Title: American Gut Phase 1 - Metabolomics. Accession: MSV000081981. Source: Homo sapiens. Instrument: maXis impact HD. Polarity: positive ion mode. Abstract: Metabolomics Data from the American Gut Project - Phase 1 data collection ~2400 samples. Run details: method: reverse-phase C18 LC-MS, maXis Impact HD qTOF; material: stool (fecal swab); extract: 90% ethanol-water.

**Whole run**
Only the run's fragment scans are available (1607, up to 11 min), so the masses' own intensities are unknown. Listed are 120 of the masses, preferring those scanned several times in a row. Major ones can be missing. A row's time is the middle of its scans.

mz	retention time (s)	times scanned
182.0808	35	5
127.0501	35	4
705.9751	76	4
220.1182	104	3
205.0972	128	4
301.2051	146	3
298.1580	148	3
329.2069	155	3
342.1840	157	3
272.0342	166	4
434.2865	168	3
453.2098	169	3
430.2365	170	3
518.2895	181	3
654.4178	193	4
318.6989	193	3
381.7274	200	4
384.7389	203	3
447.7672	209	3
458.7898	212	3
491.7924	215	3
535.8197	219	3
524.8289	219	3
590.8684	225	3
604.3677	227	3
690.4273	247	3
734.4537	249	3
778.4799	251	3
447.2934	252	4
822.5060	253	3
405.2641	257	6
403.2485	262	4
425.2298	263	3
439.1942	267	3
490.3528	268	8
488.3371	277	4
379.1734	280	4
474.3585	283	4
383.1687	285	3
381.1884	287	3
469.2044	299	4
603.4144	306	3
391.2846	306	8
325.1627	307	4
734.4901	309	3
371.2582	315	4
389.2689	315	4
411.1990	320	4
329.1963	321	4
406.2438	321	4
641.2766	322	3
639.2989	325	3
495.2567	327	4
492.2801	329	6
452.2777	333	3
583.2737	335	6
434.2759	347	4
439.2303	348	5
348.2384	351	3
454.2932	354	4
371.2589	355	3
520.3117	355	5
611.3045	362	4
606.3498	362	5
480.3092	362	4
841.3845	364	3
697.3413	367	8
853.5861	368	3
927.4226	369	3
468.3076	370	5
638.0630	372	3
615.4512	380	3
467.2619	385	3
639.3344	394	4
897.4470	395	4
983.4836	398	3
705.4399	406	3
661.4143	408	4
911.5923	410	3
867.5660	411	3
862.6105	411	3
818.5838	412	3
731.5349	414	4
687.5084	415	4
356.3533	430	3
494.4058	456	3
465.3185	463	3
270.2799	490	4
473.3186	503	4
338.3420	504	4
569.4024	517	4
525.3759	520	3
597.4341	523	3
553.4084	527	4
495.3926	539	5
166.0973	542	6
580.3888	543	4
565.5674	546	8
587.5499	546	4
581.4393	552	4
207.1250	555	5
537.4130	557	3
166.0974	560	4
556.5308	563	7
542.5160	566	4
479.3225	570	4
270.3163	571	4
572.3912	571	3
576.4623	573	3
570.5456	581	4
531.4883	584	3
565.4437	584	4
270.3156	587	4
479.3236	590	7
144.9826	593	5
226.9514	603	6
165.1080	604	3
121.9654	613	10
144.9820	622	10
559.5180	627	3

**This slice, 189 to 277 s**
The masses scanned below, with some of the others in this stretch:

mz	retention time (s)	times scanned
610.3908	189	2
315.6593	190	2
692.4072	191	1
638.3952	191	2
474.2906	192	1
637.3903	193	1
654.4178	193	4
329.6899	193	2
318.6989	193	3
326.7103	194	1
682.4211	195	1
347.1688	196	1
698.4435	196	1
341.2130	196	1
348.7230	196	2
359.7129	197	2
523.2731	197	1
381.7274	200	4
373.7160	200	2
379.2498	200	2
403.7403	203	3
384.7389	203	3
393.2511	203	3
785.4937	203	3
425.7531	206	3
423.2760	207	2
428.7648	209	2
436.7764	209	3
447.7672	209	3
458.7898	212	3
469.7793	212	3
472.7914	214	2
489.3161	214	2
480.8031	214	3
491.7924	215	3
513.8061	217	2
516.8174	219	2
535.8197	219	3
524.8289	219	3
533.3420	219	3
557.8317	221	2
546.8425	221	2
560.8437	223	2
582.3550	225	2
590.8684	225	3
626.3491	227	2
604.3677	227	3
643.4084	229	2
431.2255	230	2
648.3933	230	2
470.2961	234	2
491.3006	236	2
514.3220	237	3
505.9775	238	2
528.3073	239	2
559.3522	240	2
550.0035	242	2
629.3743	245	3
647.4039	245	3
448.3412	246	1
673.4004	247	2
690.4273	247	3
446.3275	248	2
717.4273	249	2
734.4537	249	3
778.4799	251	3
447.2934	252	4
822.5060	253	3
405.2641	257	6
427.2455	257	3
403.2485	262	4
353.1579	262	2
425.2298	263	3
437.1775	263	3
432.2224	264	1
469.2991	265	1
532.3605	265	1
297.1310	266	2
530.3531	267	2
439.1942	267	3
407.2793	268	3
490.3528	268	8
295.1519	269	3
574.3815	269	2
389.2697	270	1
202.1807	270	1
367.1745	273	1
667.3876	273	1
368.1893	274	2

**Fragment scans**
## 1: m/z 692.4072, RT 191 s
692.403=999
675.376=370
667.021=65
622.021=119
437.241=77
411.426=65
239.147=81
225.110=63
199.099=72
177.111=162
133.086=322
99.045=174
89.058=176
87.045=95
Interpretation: The ion is C30H62NO16+. This scan alone may not settle the call.

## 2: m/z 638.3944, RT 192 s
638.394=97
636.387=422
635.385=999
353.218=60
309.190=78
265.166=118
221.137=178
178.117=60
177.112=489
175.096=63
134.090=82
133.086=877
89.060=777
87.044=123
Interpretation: Ion C27H60NO15+, likely [M+NH4]+ of C27H56O15; structure open. Likely class: Organooxygen compounds.
Annotated peaks: m/z 87.044 C4H7O2+; m/z 89.060 C4H9O2+; m/z 175.096 C8H15O4+; m/z 177.112 C8H17O4+; m/z 221.137 C10H21O5+; m/z 265.166 C15H23NO3+•; m/z 309.190 C14H29O7+
Structure candidates for C27H56O15 [M+NH4]+, most likely first: OCCOCCOCCOCCOCCOCCOCCOCCOCCOCCOCCOCCOCCOCO (in silico) 0.06; OCCOCCOCCOCCOCCOCCOCCOCCOCCOCCOCCOCCOCC(O)CO (in silico) 0.05; other 0.89

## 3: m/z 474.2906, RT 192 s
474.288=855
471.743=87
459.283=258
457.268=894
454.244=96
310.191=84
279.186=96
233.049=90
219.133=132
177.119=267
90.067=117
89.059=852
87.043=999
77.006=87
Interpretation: Ion C20H44NO11+, likely [M+NH4]+ of C20H40O11; structure open. This scan alone may not settle the call.
Annotated peaks: m/z 87.043 C4H7O2+; m/z 89.059 C4H9O2+; m/z 474.288 C20H44NO11+ precursor
Structure candidates for C20H40O11 [M+NH4]+, most likely first: CC(=O)OCCOCCOCCOCCOCCOCCOCCOCCOCCO (in silico) 0.16; other 0.84

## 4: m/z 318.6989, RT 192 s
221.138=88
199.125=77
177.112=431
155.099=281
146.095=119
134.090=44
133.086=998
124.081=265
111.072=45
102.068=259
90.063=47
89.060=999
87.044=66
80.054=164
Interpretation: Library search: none. No confident formula. Low-mass fragments fit 89.060 C4H9O2+, 87.044 C4H7O2+. Possible markers: 89.060 (polyethylene glycol unit).

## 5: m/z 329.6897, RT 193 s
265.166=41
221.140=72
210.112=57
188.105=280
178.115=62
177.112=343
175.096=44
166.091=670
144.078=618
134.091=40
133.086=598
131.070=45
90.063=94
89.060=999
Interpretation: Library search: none. No confident formula. Low-mass fragments fit 89.060 C4H9O2+. Possible markers: 89.060 (polyethylene glycol unit).

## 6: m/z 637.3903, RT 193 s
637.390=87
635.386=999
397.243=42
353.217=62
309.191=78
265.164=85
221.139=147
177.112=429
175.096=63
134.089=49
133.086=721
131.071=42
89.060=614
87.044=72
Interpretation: Tentatively HO-PEG14-OH, OCCOCCOCCOCCOCCOCCOCCOCCOCCOCCOCCOCCOCCOCCO or a related isomer (C28H58O15, [M+H]+). What was isolated is the M+2 isotope of that ion.

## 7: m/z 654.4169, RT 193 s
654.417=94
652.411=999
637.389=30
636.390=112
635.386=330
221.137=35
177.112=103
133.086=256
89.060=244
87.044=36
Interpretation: [M+NH4]+ of C28H58O15; best candidate, uncertain: HO-PEG14-OH, OCCOCCOCCOCCOCCOCCOCCOCCOCCOCCOCCOCCOCCOCCO. What was isolated is the M+2 isotope of that ion.

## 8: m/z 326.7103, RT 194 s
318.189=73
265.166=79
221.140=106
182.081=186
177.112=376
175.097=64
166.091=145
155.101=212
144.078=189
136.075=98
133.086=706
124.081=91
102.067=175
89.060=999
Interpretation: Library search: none. No confident formula. Low-mass fragments fit 89.060 C4H9O2+. Possible markers: 89.060 (polyethylene glycol unit).

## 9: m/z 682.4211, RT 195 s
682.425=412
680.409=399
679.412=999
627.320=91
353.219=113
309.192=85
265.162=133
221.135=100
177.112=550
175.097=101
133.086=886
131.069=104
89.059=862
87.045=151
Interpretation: Ion C29H64NO16+, likely [M+NH4]+ of C29H60O16; structure open. Likely class: Organooxygen compounds.
Annotated peaks: m/z 87.045 C4H7O2+; m/z 89.059 C4H9O2+; m/z 131.069 C6H11O3+; m/z 177.112 C8H17O4+; m/z 309.192 C14H29O7+; m/z 353.219 C19H31NO5+•; m/z 682.425 C29H64NO16+ precursor

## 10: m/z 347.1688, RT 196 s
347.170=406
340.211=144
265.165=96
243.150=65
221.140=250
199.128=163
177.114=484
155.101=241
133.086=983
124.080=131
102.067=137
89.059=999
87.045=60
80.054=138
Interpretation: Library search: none. No confident formula. Low-mass fragments fit 89.059 C4H9O2+, 87.045 C4H7O2+. Possible markers: 89.059 (polyethylene glycol unit).

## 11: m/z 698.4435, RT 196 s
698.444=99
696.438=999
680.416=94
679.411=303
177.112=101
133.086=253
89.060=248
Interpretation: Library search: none. No confident formula. Low-mass fragments fit 89.060 C4H9O2+. Possible markers: 89.060 (polyethylene glycol unit).

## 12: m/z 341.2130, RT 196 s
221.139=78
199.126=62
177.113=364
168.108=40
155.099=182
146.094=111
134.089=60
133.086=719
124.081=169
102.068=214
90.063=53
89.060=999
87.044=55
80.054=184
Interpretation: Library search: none. No confident formula. Low-mass fragments fit 89.060 C4H9O2+, 87.044 C4H7O2+. Possible markers: 89.060 (polyethylene glycol unit).

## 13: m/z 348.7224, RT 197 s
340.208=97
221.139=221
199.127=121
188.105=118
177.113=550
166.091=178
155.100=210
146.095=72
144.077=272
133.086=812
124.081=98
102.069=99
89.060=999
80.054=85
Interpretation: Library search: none. No confident formula. Low-mass fragments fit 89.060 C4H9O2+. Possible markers: 89.060 (polyethylene glycol unit).

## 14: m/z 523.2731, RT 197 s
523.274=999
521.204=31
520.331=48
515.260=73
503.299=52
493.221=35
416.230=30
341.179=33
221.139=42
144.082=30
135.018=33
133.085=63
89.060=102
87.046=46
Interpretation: Ion formula probably C22H44NaO12+. This ion alone may not settle the call.

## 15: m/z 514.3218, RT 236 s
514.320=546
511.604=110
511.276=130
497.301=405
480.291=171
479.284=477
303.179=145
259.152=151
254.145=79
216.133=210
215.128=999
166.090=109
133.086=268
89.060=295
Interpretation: Ion C23H48NO11+, likely [M+NH4]+ of C23H44O11; structure open.
Annotated peaks: m/z 89.060 C4H9O2+; m/z 215.128 C11H19O4+; m/z 259.152 C13H23O5+; m/z 479.284 C23H43O10+ (H2O + NH3 lost); m/z 514.320 C23H48NO11+ precursor
Structure candidates for C23H44O11 [M+NH4]+, most likely first: O=C(O)CCCCCCCC(=O)OCCOCCOCCOCCOCCOCCOCCO (in silico) 0.20; other 0.80

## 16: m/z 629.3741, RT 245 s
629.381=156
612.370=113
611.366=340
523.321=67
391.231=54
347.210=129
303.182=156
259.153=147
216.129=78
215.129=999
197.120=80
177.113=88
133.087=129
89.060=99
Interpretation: Ion C29H57O14+, likely [M+H]+ of C29H56O14; structure open.
Annotated peaks: m/z 89.060 C4H9O2+; m/z 177.113 C8H17O4+; m/z 215.129 C11H19O4+; m/z 259.153 C13H23O5+; m/z 391.231 C19H35O8+; m/z 611.366 C29H55O13+ (H2O lost)
Structure candidates for C29H56O14 [M+H]+, most likely first: O=C(O)CCCCCCCC(=O)OCCOCCOCCOCCOCCOCCOCCOCCOCCOCCO (in silico) 0.20; other 0.80

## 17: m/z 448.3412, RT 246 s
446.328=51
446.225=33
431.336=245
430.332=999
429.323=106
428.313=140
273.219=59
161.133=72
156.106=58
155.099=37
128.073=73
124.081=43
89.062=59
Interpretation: The ion is C27H46NO4+. Likely class: Steroids and steroid derivatives.
Annotated peaks: m/z 161.133 C12H17+; m/z 429.323 C27H43NO3+•; m/z 430.332 C27H44NO3+ (H2O lost)

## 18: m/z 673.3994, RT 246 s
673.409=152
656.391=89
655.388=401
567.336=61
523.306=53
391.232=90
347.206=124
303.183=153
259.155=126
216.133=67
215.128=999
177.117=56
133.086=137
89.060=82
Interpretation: Ion C31H61O15+, likely [M+H]+ of C31H60O15; structure open.
Annotated peaks: m/z 89.060 C4H9O2+; m/z 215.128 C11H19O4+; m/z 259.155 C13H23O5+; m/z 347.206 C17H31O7+; m/z 391.232 C19H35O8+; m/z 567.336 C27H51O12+ (C4H10O3 lost); m/z 655.388 C31H59O14+ (H2O lost)
Structure candidates for C31H60O15 [M+H]+, most likely first: O=C(O)CCCCCCCC(=O)OCCOCCOCCOCCOCCOCCOCCOCCOCCOCCOCCO (in silico) 0.22; other 0.78

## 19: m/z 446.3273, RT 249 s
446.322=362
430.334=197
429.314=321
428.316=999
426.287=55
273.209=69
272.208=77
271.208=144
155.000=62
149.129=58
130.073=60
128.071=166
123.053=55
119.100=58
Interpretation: The ion is C27H44NO4+.
Annotated peaks: m/z 428.316 C27H42NO3+ (H2O lost); m/z 446.322 C27H44NO4+ precursor

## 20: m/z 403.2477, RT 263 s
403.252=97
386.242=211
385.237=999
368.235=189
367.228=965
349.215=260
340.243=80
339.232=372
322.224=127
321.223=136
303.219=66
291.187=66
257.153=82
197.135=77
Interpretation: Level 3: C24H34O5 | [M+H]+ | Dehydrocholic acid or isomer | CC(CCC(=O)O)C1CCC2C3C(=O)CC4CC(=O)CCC4(C)C3CC(=O)C12C. (Lipids and lipid-like molecules > Steroids and steroid derivatives).
Annotated peaks: m/z 257.153 C17H21O2+ (C7H14O3 lost); m/z 339.232 C23H31O2+ (CH2O2 + H2O lost); m/z 349.215 C24H29O2+ (3 H2O lost); m/z 367.228 C24H31O3+ (2 H2O lost); m/z 368.235 C24H32O3+•; m/z 385.237 C24H33O4+ (H2O lost)

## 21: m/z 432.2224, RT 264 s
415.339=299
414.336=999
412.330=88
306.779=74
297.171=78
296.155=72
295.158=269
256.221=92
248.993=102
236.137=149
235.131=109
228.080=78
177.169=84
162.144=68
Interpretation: Ion formula probably C20H34NO9+. This scan alone may not settle the call. Some main peaks are unassigned, so the spectrum may be mixed.

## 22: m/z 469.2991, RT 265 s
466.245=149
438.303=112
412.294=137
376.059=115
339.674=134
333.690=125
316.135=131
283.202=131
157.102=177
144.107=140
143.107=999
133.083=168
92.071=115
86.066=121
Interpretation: Ion formula probably C22H45O10+. This scan alone may not settle the call.

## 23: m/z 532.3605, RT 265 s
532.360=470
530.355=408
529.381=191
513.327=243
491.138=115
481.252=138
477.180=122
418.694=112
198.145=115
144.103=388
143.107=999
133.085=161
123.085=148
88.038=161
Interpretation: Ion formula probably C31H50NO6+. This scan alone may not settle the call.

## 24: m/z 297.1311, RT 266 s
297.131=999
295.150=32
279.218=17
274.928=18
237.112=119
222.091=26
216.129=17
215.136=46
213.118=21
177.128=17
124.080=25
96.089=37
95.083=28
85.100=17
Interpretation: The ion is C13H22NaO6+. This scan alone may not settle the call.

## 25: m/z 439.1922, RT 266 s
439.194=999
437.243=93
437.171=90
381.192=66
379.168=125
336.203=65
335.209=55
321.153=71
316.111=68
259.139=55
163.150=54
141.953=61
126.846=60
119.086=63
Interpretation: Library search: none. No confident formula. Low-mass fragments fit 119.086 C9H11+.

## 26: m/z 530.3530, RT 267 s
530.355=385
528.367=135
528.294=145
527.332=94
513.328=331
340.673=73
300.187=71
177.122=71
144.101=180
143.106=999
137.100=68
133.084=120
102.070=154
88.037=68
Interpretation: [M+NH4]+ of C24H48O11; best candidate, uncertain: CCCCCC(=O)OCCOCCOCCOCCOCCOCCOCCOCCOCCO. Likely class: Fatty Acyls. This scan alone may not settle the call.
Annotated peaks: m/z 143.106 C8H15O2+; m/z 513.328 C24H49O11+ (NH3 lost); m/z 530.355 C24H52NO11+ precursor
Structure candidates for C24H48O11 [M+NH4]+, most likely first: CCCCCC(=O)OCCOCCOCCOCCOCCOCCOCCOCCOCCO 0.67; other 0.33

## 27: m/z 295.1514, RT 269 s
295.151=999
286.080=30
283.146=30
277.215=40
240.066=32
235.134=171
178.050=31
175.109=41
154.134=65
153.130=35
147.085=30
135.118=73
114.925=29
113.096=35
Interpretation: Ion formula probably C14H24NaO5+.

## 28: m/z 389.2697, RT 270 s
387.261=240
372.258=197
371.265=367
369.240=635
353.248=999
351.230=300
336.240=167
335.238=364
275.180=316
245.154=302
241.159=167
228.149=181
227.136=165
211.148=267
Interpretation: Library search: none. No confident formula. Mass differences fit 2 H2O to 353.248, 3 H2O to 335.238.

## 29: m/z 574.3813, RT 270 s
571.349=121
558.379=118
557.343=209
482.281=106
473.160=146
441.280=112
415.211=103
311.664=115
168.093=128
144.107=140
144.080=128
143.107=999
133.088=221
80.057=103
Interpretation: The ion is C26H56NO12+. This scan alone may not settle the call.
Annotated peaks: m/z 143.107 C8H15O2+; m/z 144.080 C10H10N+; m/z 168.093 C13H12+•

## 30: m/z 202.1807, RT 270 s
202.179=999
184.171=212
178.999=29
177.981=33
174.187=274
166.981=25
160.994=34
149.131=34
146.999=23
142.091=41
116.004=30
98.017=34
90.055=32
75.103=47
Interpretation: The ion is C11H24NO2+. This scan alone may not settle the call.

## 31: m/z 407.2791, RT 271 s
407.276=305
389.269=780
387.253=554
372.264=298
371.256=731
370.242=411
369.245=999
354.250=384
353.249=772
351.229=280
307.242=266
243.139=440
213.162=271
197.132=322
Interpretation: The ion is C24H39O5+. This scan alone may not settle the call.

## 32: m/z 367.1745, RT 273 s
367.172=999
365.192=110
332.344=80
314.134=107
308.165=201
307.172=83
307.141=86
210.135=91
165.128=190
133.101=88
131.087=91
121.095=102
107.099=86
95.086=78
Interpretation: Ion formula probably C17H28NaO7+. This scan alone may not settle the call.

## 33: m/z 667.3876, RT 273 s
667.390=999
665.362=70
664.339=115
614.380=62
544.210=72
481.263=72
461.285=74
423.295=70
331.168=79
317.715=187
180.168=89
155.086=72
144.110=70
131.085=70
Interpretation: The ion is C30H60NaO14+. This ion alone may not settle the call.

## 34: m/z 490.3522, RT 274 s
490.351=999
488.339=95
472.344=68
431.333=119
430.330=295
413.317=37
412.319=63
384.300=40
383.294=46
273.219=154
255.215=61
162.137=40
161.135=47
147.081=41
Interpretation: Ion formula probably C29H48NO5+. This scan alone may not settle the call.
Annotated peaks: m/z 147.081 C10H11O+; m/z 383.294 C26H39O2+ (C3H9NO3 lost); m/z 384.300 C26H40O2+•; m/z 412.319 C27H42NO2+ (C2H6O3 lost); m/z 430.330 C27H44NO3+ (C2H4O2 lost); m/z 472.344 C29H46NO4+ (H2O lost); m/z 490.351 C29H48NO5+ precursor

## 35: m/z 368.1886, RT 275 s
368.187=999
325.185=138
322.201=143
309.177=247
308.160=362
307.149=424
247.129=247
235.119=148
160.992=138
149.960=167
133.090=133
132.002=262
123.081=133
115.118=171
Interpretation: Ion formula probably C19H30NO4S+. This scan alone may not settle the call.

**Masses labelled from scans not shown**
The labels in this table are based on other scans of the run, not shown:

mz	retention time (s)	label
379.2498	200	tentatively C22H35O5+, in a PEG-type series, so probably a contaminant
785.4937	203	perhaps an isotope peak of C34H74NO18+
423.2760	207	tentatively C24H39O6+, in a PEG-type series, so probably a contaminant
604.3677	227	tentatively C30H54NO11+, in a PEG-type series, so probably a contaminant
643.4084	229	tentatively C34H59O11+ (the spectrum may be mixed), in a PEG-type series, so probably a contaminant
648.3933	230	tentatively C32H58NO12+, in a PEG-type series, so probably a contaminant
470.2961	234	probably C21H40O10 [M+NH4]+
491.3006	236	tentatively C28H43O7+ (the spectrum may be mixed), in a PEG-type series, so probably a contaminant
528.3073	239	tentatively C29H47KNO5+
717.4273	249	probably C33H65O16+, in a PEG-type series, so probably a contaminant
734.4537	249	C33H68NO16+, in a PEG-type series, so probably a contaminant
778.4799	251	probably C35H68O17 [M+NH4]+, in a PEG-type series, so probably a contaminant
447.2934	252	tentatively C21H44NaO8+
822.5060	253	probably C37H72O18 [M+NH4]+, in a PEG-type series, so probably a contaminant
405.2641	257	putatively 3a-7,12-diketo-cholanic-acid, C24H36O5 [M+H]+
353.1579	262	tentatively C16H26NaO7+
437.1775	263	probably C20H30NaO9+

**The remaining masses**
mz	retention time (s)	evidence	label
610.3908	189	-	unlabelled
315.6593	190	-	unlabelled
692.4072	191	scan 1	probably C30H62NO16+
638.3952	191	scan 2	probably C27H56O15 [M+NH4]+, in a PEG-type series, so probably a contaminant
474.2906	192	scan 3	probably C20H40O11 [M+NH4]+
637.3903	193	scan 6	perhaps an isotope peak of C28H59O15+
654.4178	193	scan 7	perhaps an isotope peak of C28H62NO15+
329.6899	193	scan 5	unlabelled
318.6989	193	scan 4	unlabelled
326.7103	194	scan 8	unlabelled
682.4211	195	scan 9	probably C29H60O16 [M+NH4]+, in a PEG-type series, so probably a contaminant
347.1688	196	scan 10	unlabelled
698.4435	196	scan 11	unlabelled
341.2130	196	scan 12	unlabelled
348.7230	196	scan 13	unlabelled
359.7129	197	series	likely a PEG-type polymer or detergent, one of a series with steps of C2H4O
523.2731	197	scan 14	tentatively C22H44NaO12+
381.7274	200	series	likely a PEG-type polymer or detergent, one of a series with steps of C2H4O
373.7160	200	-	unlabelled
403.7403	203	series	likely a PEG-type polymer or detergent, one of a series with steps of C2H4O
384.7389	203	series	likely a PEG-type polymer or detergent, one of a series with steps of C2H4O
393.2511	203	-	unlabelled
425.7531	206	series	likely a PEG-type polymer or detergent, one of a series with steps of C2H4O
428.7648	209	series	likely a PEG-type polymer or detergent, one of a series with steps of C2H4O
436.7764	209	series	likely a PEG-type polymer or detergent, one of a series with steps of C2H4O
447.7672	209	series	likely a PEG-type polymer or detergent, one of a series with steps of C2H4O
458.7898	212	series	likely a PEG-type polymer or detergent, one of a series with steps of C2H4O
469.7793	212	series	likely a PEG-type polymer or detergent, one of a series with steps of C2H4O
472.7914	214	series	likely a PEG-type polymer or detergent, one of a series with steps of C2H4O
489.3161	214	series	likely a PEG-type polymer or detergent, one of a series with steps of C2H4O
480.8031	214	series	likely a PEG-type polymer or detergent, one of a series with steps of C2H4O
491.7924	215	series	likely a PEG-type polymer or detergent, one of a series with steps of C2H4O
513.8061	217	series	likely a PEG-type polymer or detergent, one of a series with steps of C2H4O
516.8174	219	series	likely a PEG-type polymer or detergent, one of a series with steps of C2H4O
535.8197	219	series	likely a PEG-type polymer or detergent, one of a series with steps of C2H4O
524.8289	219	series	likely a PEG-type polymer or detergent, one of a series with steps of C2H4O
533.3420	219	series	likely a PEG-type polymer or detergent, one of a series with steps of C2H4O
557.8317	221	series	likely a PEG-type polymer or detergent, one of a series with steps of C2H4O
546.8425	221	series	likely a PEG-type polymer or detergent, one of a series with steps of C2H4O
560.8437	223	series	likely a PEG-type polymer or detergent, one of a series with steps of C2H4O
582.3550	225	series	likely a PEG-type polymer or detergent, one of a series with steps of C2H4O
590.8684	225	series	likely a PEG-type polymer or detergent, one of a series with steps of C2H4O
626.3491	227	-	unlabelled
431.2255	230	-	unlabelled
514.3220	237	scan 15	probably C23H44O11 [M+NH4]+
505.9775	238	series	likely a PEG-type polymer or detergent, one of a series with steps of C2H4O
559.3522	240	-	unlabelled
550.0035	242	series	likely a PEG-type polymer or detergent, one of a series with steps of C2H4O
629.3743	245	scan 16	probably C29H56O14 [M+H]+, in a PEG-type series, so probably a contaminant
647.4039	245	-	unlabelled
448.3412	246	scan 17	C27H46NO4+
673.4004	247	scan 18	probably C31H60O15 [M+H]+, in a PEG-type series, so probably a contaminant
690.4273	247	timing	probably [M+NH4]+ of the molecule that gives 673.4004 (C31H60O15), in a PEG-type series, so probably a contaminant
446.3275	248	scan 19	C27H44NO4+
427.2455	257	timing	probably [M+Na]+ of the molecule that gives 405.2641 (putatively 3a-7,12-diketo-cholanic-acid)
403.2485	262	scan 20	tentatively Dehydrocholic acid or an isomer, C24H34O5 [M+H]+
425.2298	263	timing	probably [M+Na]+ of the molecule that gives 403.2485 (tentatively Dehydrocholic acid or an isomer)
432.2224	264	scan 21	tentatively C20H34NO9+ (the spectrum may be mixed)
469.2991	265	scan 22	tentatively C22H45O10+
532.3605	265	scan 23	tentatively C31H50NO6+
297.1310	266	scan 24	probably C13H22NaO6+
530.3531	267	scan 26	tentatively CCCCCC(=O)OCCOCCOCCOCCOCCOCCOCCOCCOCCO, C24H48O11 [M+NH4]+, usually a lab contaminant
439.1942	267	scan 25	unlabelled
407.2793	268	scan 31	probably C24H39O5+
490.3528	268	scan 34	tentatively C29H48NO5+
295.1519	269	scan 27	tentatively C14H24NaO5+
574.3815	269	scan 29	probably C26H56NO12+
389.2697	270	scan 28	unlabelled
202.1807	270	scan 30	probably C11H24NO2+
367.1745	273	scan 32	tentatively C17H28NaO7+
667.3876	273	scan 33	probably C30H60NaO14+
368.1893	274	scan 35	tentatively C19H30NO4S+

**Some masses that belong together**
- At 247 s, 2 masses probably come from one molecule, C31H60O15, in a PEG-type series, so probably a contaminant: 673.4004 [M+H]+ and 690.4273 [M+NH4]+.
- At 257 s, 2 masses probably come from one molecule, putatively 3a-7,12-diketo-cholanic-acid (C24H36O5): 405.2641 [M+H]+ and 427.2455 [M+Na]+.
- At 262 s, 2 masses probably come from one molecule, tentatively Dehydrocholic acid or an isomer (C24H34O5): 403.2485 [M+H]+ and 425.2298 [M+Na]+.